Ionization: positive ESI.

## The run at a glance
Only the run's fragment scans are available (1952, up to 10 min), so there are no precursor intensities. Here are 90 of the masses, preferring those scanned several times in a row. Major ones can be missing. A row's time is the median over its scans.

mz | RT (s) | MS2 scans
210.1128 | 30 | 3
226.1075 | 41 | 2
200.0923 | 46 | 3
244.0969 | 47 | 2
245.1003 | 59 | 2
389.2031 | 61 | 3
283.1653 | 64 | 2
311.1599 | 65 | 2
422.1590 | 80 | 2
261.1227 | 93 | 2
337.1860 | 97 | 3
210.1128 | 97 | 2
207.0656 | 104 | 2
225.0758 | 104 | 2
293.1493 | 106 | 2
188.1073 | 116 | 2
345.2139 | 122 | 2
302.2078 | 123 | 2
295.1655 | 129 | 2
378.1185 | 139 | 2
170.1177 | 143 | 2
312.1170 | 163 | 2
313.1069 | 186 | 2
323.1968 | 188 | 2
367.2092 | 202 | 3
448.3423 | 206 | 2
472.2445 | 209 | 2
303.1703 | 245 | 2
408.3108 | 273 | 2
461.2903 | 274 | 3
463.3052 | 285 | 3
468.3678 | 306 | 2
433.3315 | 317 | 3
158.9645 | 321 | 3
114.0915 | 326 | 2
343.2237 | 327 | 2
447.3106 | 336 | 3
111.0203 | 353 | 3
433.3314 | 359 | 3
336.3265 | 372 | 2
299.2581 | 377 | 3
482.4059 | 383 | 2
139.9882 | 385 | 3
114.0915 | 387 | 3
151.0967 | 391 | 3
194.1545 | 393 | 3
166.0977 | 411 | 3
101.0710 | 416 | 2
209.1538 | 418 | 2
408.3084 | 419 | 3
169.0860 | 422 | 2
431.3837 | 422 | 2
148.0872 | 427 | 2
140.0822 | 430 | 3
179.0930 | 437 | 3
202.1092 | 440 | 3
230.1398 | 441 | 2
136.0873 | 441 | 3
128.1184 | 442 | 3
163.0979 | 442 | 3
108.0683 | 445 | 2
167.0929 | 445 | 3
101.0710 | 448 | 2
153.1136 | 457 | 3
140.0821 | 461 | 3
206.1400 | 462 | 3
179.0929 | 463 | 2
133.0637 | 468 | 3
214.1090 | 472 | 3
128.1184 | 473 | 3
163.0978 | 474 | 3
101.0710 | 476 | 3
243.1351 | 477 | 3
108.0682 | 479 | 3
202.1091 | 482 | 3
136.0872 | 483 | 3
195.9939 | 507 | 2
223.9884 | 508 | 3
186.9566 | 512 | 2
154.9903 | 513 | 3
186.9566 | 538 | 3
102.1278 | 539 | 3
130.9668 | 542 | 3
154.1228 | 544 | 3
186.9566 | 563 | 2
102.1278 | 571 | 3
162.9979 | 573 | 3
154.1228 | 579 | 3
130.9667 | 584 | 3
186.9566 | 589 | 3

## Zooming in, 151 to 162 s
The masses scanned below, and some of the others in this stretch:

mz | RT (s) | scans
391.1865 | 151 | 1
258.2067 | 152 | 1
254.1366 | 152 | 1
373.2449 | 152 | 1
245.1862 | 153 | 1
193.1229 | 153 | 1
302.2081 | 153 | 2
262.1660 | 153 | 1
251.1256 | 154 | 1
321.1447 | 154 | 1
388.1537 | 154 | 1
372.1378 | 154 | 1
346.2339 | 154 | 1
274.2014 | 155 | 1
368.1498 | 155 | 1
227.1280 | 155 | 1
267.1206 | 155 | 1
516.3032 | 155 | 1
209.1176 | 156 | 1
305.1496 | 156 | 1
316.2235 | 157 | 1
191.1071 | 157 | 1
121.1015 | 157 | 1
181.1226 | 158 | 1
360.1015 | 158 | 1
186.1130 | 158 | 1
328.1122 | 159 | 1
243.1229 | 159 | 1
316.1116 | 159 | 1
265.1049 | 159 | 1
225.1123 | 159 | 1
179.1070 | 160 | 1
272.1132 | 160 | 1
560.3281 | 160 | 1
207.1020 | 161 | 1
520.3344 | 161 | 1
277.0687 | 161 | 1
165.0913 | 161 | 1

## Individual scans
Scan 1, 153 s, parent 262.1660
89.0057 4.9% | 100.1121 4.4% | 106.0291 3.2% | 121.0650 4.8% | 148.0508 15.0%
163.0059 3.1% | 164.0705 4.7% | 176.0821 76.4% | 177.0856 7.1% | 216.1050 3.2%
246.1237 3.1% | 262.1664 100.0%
Likely formula C13H19N5O ([M+H]+, ion C13H20N5O+).
Fragment ions: 100.1121 C6H14N+ | 106.0291 C6H4NO+ | 121.0650 C8H9O+ | 148.0508 C7H6N3O+ | 176.0821 C9H10N3O+ | 262.1664 C13H20N5O+ (precursor)
Chance of each structure for C13H19N5O [M+H]+: 15% O=c1n(CCCN2CCNCC2)nc2ccccn12 (in silico) | 85% other

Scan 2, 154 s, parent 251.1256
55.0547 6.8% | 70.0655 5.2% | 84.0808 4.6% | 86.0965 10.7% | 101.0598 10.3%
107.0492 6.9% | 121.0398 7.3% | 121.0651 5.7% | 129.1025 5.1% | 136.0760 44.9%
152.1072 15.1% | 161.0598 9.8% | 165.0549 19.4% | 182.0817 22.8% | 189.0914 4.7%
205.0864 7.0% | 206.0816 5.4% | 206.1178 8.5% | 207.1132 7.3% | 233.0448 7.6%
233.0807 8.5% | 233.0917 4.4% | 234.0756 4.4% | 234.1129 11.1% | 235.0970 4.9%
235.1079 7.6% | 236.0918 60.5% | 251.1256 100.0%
Small ions: 129.1025 C6H13N2O+, 101.0598 C5H9O2+, 86.0965 C5H12N+, 84.0808 C5H10N+, 70.0655 C4H8N+, 55.0547 C4H7+. Formula: undetermined. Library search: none.

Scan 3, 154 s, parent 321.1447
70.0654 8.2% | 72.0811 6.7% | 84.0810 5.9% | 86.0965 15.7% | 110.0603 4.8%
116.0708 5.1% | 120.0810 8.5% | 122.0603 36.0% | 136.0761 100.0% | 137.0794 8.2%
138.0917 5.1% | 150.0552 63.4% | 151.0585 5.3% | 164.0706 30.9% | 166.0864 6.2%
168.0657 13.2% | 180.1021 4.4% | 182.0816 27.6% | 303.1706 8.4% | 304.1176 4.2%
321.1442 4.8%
Ion formula probably C16H21N2O5+. The call may need more than this one scan.
Fragment ions: 70.0654 C4H8N+ | 72.0811 C4H10N+ | 84.0810 C5H10N+ | 86.0965 C5H12N+ | 110.0603 C6H8NO+ | 116.0708 C5H10NO2+ | 120.0810 C8H10N+ | 122.0603 C7H8NO+ | 136.0761 C8H10NO+ | 138.0917 C8H12NO+ | 150.0552 C8H8NO2+ | 164.0706 C9H10NO2+ | 166.0864 C9H12NO2+ | 168.0657 C8H10NO3+ | 180.1021 C10H14NO2+ | 182.0816 C9H12NO3+ | 304.1176 C16H18NO5+ | 321.1442 C16H21N2O5+ (precursor)

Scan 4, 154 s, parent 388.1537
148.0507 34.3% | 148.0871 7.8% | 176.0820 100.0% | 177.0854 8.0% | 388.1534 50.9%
Tentatively 4'-hydroxytrazodone, O=c1n(CCCN2CCN(c3ccc(O)c(Cl)c3)CC2)nc2ccccn12 (C19H22ClN5O2, [M+H]+).
Fragment ions: 148.0507 C7H6N3O+ | 148.0871 C8H10N3+ | 176.0820 C9H10N3O+ | 388.1534 C19H23ClN5O2+ (precursor)
Chance of each structure for C19H22ClN5O2 [M+H]+: 63% 4'-hydroxytrazodone, O=c1n(CCCN2CCN(c3ccc(O)c(Cl)c3)CC2)nc2ccccn12 | 4% O=c1n(CCC[N+]2([O-])CCN(c3cccc(Cl)c3)CC2)nc2ccccn12 | 33% other

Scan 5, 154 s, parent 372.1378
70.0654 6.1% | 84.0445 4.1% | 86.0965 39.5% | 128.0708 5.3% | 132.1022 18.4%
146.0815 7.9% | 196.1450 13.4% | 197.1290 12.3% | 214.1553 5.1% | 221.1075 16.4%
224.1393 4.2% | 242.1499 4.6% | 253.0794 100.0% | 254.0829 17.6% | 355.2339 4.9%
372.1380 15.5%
Likely formula C19H21N3O3S ([M+H]+, ion C19H22N3O3S+).
Fragment ions: 70.0654 C4H8N+ | 84.0445 C4H6NO+ | 86.0965 C5H12N+ | 128.0708 C6H10NO2+ | 132.1022 C6H14NO2+ | 146.0815 C6H12NO3+ | 197.1290 C10H17N2O2+ | 221.1075 C15H13N2+ | 224.1393 C11H18N3O2+ | 253.0794 C15H13N2S+ | 372.1380 C19H22N3O3S+ (precursor)

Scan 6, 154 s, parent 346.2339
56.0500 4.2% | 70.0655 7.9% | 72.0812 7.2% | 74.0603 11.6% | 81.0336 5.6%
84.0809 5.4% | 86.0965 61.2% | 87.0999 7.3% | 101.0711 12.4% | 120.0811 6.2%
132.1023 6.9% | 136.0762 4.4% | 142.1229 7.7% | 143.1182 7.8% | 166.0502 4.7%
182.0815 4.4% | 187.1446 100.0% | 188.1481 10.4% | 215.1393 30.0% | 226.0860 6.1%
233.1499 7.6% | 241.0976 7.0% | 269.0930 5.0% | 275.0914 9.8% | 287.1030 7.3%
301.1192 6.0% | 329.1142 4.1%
Likely formula C16H31N3O5 ([M+H]+, ion C16H32N3O5+).
Fragment ions: 56.0500 C3H6N+ | 70.0655 C4H8N+ | 72.0812 C4H10N+ | 74.0603 C3H8NO+ | 81.0336 C5H5O+ | 84.0809 C5H10N+ | 86.0965 C5H12N+ | 101.0711 C4H9N2O+ | 120.0811 C8H10N+ | 132.1023 C6H14NO2+ | 136.0762 C8H10NO+ | 142.1229 C8H16NO+ | 143.1182 C7H15N2O+ | 166.0502 C8H8NO3+ | 182.0815 C9H12NO3+ | 187.1446 C9H19N2O2+ | 215.1393 C10H19N2O3+ | 233.1499 C10H21N2O4+
Chance of each structure for C16H31N3O5 [M+H]+: 13% Thr-Ile-Ile, CCC(C)C(NC(=O)C(NC(=O)C(N)C(C)O)C(C)CC)C(=O)O | 7% Thr-Ile-Leu, CCC(C)C(NC(=O)C(N)C(C)O)C(=O)NC(CC(C)C)C(=O)O | 5% Thr-Leu-Ile, CCC(C)C(NC(=O)C(CC(C)C)NC(=O)C(N)C(C)O)C(=O)O | 75% other

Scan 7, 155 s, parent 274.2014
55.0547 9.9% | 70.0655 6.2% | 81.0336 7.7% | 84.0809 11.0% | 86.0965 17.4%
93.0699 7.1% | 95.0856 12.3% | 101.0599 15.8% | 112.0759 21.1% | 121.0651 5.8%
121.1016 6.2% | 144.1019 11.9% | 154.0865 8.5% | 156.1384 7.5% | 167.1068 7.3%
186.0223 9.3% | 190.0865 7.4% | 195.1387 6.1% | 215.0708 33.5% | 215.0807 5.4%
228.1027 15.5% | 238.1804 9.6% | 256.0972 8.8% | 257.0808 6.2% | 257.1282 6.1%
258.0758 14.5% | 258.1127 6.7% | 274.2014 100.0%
Ion formula probably C14H28NO4+. This scan alone may not settle the call.
Fragment ions: 55.0547 C4H7+ | 70.0655 C4H8N+ | 81.0336 C5H5O+ | 84.0809 C5H10N+ | 86.0965 C5H12N+ | 93.0699 C7H9+ | 95.0856 C7H11+ | 101.0599 C5H9O2+ | 112.0759 C6H10NO+ | 121.0651 C8H9O+ | 121.1016 C9H13+ | 144.1019 C7H14NO2+ | 156.1384 C9H18NO+ | 195.1387 C12H19O2+ | 238.1804 C14H24NO2+ | 274.2014 C14H28NO4+ (precursor)

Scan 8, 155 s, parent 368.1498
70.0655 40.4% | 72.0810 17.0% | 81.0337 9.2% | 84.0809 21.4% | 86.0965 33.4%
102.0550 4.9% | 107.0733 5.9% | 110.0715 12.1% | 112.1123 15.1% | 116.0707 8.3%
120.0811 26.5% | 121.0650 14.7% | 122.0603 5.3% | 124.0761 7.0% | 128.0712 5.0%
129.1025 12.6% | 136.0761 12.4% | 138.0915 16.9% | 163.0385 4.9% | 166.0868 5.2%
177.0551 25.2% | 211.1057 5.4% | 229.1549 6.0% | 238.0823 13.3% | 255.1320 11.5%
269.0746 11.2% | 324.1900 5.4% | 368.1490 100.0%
Small ions: 166.0868 C9H12NO2+, 138.0915 C8H12NO+, 136.0761 C8H10NO+, 129.1025 C6H13N2O+, 128.0712 C6H10NO2+, 124.0761 C7H10NO+, 122.0603 C7H8NO+, 121.0650 C8H9O+, 120.0811 C8H10N+, 116.0707 C5H10NO2+, 112.1123 C7H14N+, 110.0715 C5H8N3+, 102.0550 C4H8NO2+, 86.0965 C5H12N+, 84.0809 C5H10N+, 81.0337 C5H5O+, 72.0810 C4H10N+, 70.0655 C4H8N+. Candidate ion formulas, none certain: C13H26N3O7S+ 0.14. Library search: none.

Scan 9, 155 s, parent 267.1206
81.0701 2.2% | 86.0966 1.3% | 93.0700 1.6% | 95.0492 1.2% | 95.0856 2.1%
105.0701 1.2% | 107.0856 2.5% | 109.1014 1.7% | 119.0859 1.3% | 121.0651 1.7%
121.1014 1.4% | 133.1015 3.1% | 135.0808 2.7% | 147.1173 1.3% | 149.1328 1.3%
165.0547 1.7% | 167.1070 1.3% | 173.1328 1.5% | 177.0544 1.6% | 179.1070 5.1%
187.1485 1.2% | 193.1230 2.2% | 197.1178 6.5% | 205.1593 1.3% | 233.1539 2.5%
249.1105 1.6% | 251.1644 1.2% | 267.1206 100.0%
Losses from the precursor: H2O to 249.1105. Small ions: 167.1070 C10H15O2+, 121.1014 C9H13+, 109.1014 C8H13+, 107.0856 C8H11+, 105.0701 C8H9+, 95.0856 C7H11+, 95.0492 C6H7O+, 93.0700 C7H9+, 86.0966 C5H12N+, 81.0701 C6H9+. Formula: undetermined. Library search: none.

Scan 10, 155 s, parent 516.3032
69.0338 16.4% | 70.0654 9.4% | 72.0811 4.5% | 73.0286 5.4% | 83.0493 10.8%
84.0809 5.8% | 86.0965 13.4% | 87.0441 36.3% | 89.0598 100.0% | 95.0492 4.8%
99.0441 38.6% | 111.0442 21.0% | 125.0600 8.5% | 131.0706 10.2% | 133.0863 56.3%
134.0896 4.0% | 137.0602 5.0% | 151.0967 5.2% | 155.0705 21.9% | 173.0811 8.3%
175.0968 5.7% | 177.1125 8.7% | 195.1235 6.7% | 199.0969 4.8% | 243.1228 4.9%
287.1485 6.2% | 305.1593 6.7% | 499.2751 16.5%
Ion formula probably C22H46NO12+.
Fragment ions: 69.0338 C4H5O+ | 73.0286 C3H5O2+ | 83.0493 C5H7O+ | 87.0441 C4H7O2+ | 89.0598 C4H9O2+ | 95.0492 C6H7O+ | 99.0441 C5H7O2+ | 111.0442 C6H7O2+ | 125.0600 C7H9O2+ | 131.0706 C6H11O3+ | 133.0863 C6H13O3+ | 137.0602 C8H9O2+ | 151.0967 C6H15O4+ | 155.0705 C8H11O3+ | 173.0811 C8H13O4+ | 175.0968 C8H15O4+ | 177.1125 C8H17O4+ | 195.1235 C8H19O5+ | 199.0969 C10H15O4+ | 243.1228 C12H19O5+ | 499.2751 C22H43O12+
Chance of each structure for C22H42O12 [M+NH4]+: 28% OCCOCCOCCOCCOC1COC2C(OCCOCCOCCOCCO)COC12 | 6% O=C(CCCCC(=O)OCCOCCOCCOCCO)OCCOCCOCCOCCO | 3% OCCOCCOCCOCCOCCOC1COC2C(OCCOCCOCCO)COC12 (in silico) | 63% other

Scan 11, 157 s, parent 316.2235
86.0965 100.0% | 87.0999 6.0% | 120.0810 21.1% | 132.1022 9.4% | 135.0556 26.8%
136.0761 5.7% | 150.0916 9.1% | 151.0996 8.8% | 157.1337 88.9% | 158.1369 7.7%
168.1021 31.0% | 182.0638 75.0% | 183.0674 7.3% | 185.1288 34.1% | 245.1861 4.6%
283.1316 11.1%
Ion formula probably C15H30N3O4+. This scan alone may not settle the call.
Fragment ions: 86.0965 C5H12N+ | 120.0810 C8H10N+ | 132.1022 C6H14NO2+ | 135.0556 C7H7N2O+ | 136.0761 C8H10NO+ | 150.0916 C9H12NO+ | 157.1337 C8H17N2O+ | 168.1021 C9H14NO2+ | 185.1288 C9H17N2O2+ | 245.1861 C12H25N2O3+

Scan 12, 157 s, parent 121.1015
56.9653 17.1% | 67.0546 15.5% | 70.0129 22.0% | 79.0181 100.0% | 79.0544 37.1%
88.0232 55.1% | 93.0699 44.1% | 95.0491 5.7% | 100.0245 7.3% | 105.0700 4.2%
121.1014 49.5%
Composition C9H13+; not identified further. This scan alone may not settle the call. Some main peaks are unassigned, so the spectrum may be mixed.

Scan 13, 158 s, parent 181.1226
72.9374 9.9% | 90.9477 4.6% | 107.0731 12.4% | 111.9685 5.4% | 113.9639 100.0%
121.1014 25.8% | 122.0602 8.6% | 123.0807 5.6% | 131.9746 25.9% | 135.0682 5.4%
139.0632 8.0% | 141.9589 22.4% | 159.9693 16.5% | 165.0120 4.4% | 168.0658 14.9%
Ion formula probably C11H17O2+. This scan alone may not settle the call. Some main peaks are unassigned, so the spectrum may be mixed.

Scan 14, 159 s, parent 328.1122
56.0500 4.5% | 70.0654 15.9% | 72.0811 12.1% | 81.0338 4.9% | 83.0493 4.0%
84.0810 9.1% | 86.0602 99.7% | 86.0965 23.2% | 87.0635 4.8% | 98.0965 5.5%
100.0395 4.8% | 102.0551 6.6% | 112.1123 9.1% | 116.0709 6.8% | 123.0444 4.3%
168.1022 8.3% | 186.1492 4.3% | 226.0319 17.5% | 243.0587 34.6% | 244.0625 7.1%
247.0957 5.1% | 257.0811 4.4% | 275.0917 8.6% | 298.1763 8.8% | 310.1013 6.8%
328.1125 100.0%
Small ions: 168.1022 C9H14NO2+, 116.0709 C5H10NO2+, 112.1123 C7H14N+, 102.0551 C4H8NO2+, 98.0965 C6H12N+, 86.0965 C5H12N+, 86.0602 C4H8NO+, 84.0810 C5H10N+, 72.0811 C4H10N+, 70.0654 C4H8N+. Candidate ion formulas, none certain: C17H18N3O2S+ 0.09. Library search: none.

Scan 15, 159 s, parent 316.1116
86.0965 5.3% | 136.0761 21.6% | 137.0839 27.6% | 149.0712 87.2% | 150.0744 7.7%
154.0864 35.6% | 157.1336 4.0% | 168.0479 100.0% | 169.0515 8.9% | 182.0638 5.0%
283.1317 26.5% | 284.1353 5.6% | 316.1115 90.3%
Level 3: C16H17N3O2S | [M+H]+ | Omeprazole 4-desmethylthioether or isomer | COc1ccc2[nH]c(SCc3[nH]cc(C)c(=O)c3C)nc2c1.
Fragment ions: 136.0761 C8H10NO+ | 137.0839 C8H11NO+• | 149.0712 C8H9N2O+ | 168.0479 C8H10NOS+ | 283.1317 C16H17N3O2+• | 316.1115 C16H18N3O2S+ (precursor)

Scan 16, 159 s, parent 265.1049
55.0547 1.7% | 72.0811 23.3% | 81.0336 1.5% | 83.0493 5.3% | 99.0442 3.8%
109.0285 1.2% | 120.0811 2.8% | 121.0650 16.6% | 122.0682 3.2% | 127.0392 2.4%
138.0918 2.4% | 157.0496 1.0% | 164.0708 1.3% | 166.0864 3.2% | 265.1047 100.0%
Small ions: 127.0392 C6H7O3+, 121.0650 C8H9O+, 120.0811 C8H10N+, 109.0285 C6H5O2+, 99.0442 C5H7O2+, 83.0493 C5H7O+, 81.0336 C5H5O+, 72.0811 C4H10N+, 55.0547 C4H7+. Formula: undetermined. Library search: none.

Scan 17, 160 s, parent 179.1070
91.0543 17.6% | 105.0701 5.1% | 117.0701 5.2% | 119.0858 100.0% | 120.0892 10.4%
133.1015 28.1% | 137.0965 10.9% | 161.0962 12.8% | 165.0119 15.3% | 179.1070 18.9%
Likely formula C11H14O2 ([M+H]+, ion C11H15O2+).
Fragment ions: 91.0543 C7H7+ | 105.0701 C8H9+ | 117.0701 C9H9+ | 119.0858 C9H11+ | 133.1015 C10H13+ | 137.0965 C9H13O+ | 161.0962 C11H13O+ | 179.1070 C11H15O2+ (precursor)

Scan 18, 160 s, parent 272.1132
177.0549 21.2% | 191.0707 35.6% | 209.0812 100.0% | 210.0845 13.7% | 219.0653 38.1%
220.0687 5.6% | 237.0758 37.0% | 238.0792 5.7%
Composition C12H18NO6+; not identified further.
Fragment ions: 177.0549 C10H9O3+ | 191.0707 C11H11O3+ | 209.0812 C11H13O4+ | 219.0653 C12H11O4+ | 237.0758 C12H13O5+

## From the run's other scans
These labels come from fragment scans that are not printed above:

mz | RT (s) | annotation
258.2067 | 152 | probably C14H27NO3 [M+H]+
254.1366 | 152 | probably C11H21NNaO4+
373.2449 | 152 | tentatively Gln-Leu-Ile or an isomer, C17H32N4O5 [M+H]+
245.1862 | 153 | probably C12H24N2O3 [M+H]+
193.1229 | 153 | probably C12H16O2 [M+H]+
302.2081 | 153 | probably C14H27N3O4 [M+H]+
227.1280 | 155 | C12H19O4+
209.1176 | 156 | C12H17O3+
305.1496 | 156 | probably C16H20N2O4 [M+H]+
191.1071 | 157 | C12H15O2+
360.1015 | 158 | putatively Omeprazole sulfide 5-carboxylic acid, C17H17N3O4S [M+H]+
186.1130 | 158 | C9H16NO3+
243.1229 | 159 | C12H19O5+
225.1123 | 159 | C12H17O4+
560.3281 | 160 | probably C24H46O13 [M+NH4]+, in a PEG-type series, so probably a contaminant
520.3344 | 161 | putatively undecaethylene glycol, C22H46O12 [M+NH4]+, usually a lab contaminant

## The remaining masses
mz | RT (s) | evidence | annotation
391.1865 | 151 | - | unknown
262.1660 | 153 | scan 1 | probably C13H19N5O [M+H]+
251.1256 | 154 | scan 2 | unknown
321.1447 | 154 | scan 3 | tentatively C16H21N2O5+
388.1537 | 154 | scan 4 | tentatively 4'-hydroxytrazodone, C19H22ClN5O2 [M+H]+
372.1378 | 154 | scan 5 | probably C19H21N3O3S [M+H]+
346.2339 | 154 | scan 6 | probably C16H31N3O5 [M+H]+
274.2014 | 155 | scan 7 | tentatively C14H28NO4+
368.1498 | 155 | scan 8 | unknown
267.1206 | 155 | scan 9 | unknown
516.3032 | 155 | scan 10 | tentatively C22H46NO12+, in a PEG-type series, so probably a contaminant
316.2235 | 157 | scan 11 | tentatively C15H30N3O4+
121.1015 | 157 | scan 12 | probably C9H13+ (the spectrum may be mixed)
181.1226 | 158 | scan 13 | tentatively C11H17O2+ (the spectrum may be mixed)
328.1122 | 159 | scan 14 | unknown
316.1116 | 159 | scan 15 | tentatively Omeprazole 4-desmethylthioether or an isomer, C16H17N3O2S [M+H]+
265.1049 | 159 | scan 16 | unknown
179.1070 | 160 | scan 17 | probably C11H14O2 [M+H]+
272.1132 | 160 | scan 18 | C12H18NO6+
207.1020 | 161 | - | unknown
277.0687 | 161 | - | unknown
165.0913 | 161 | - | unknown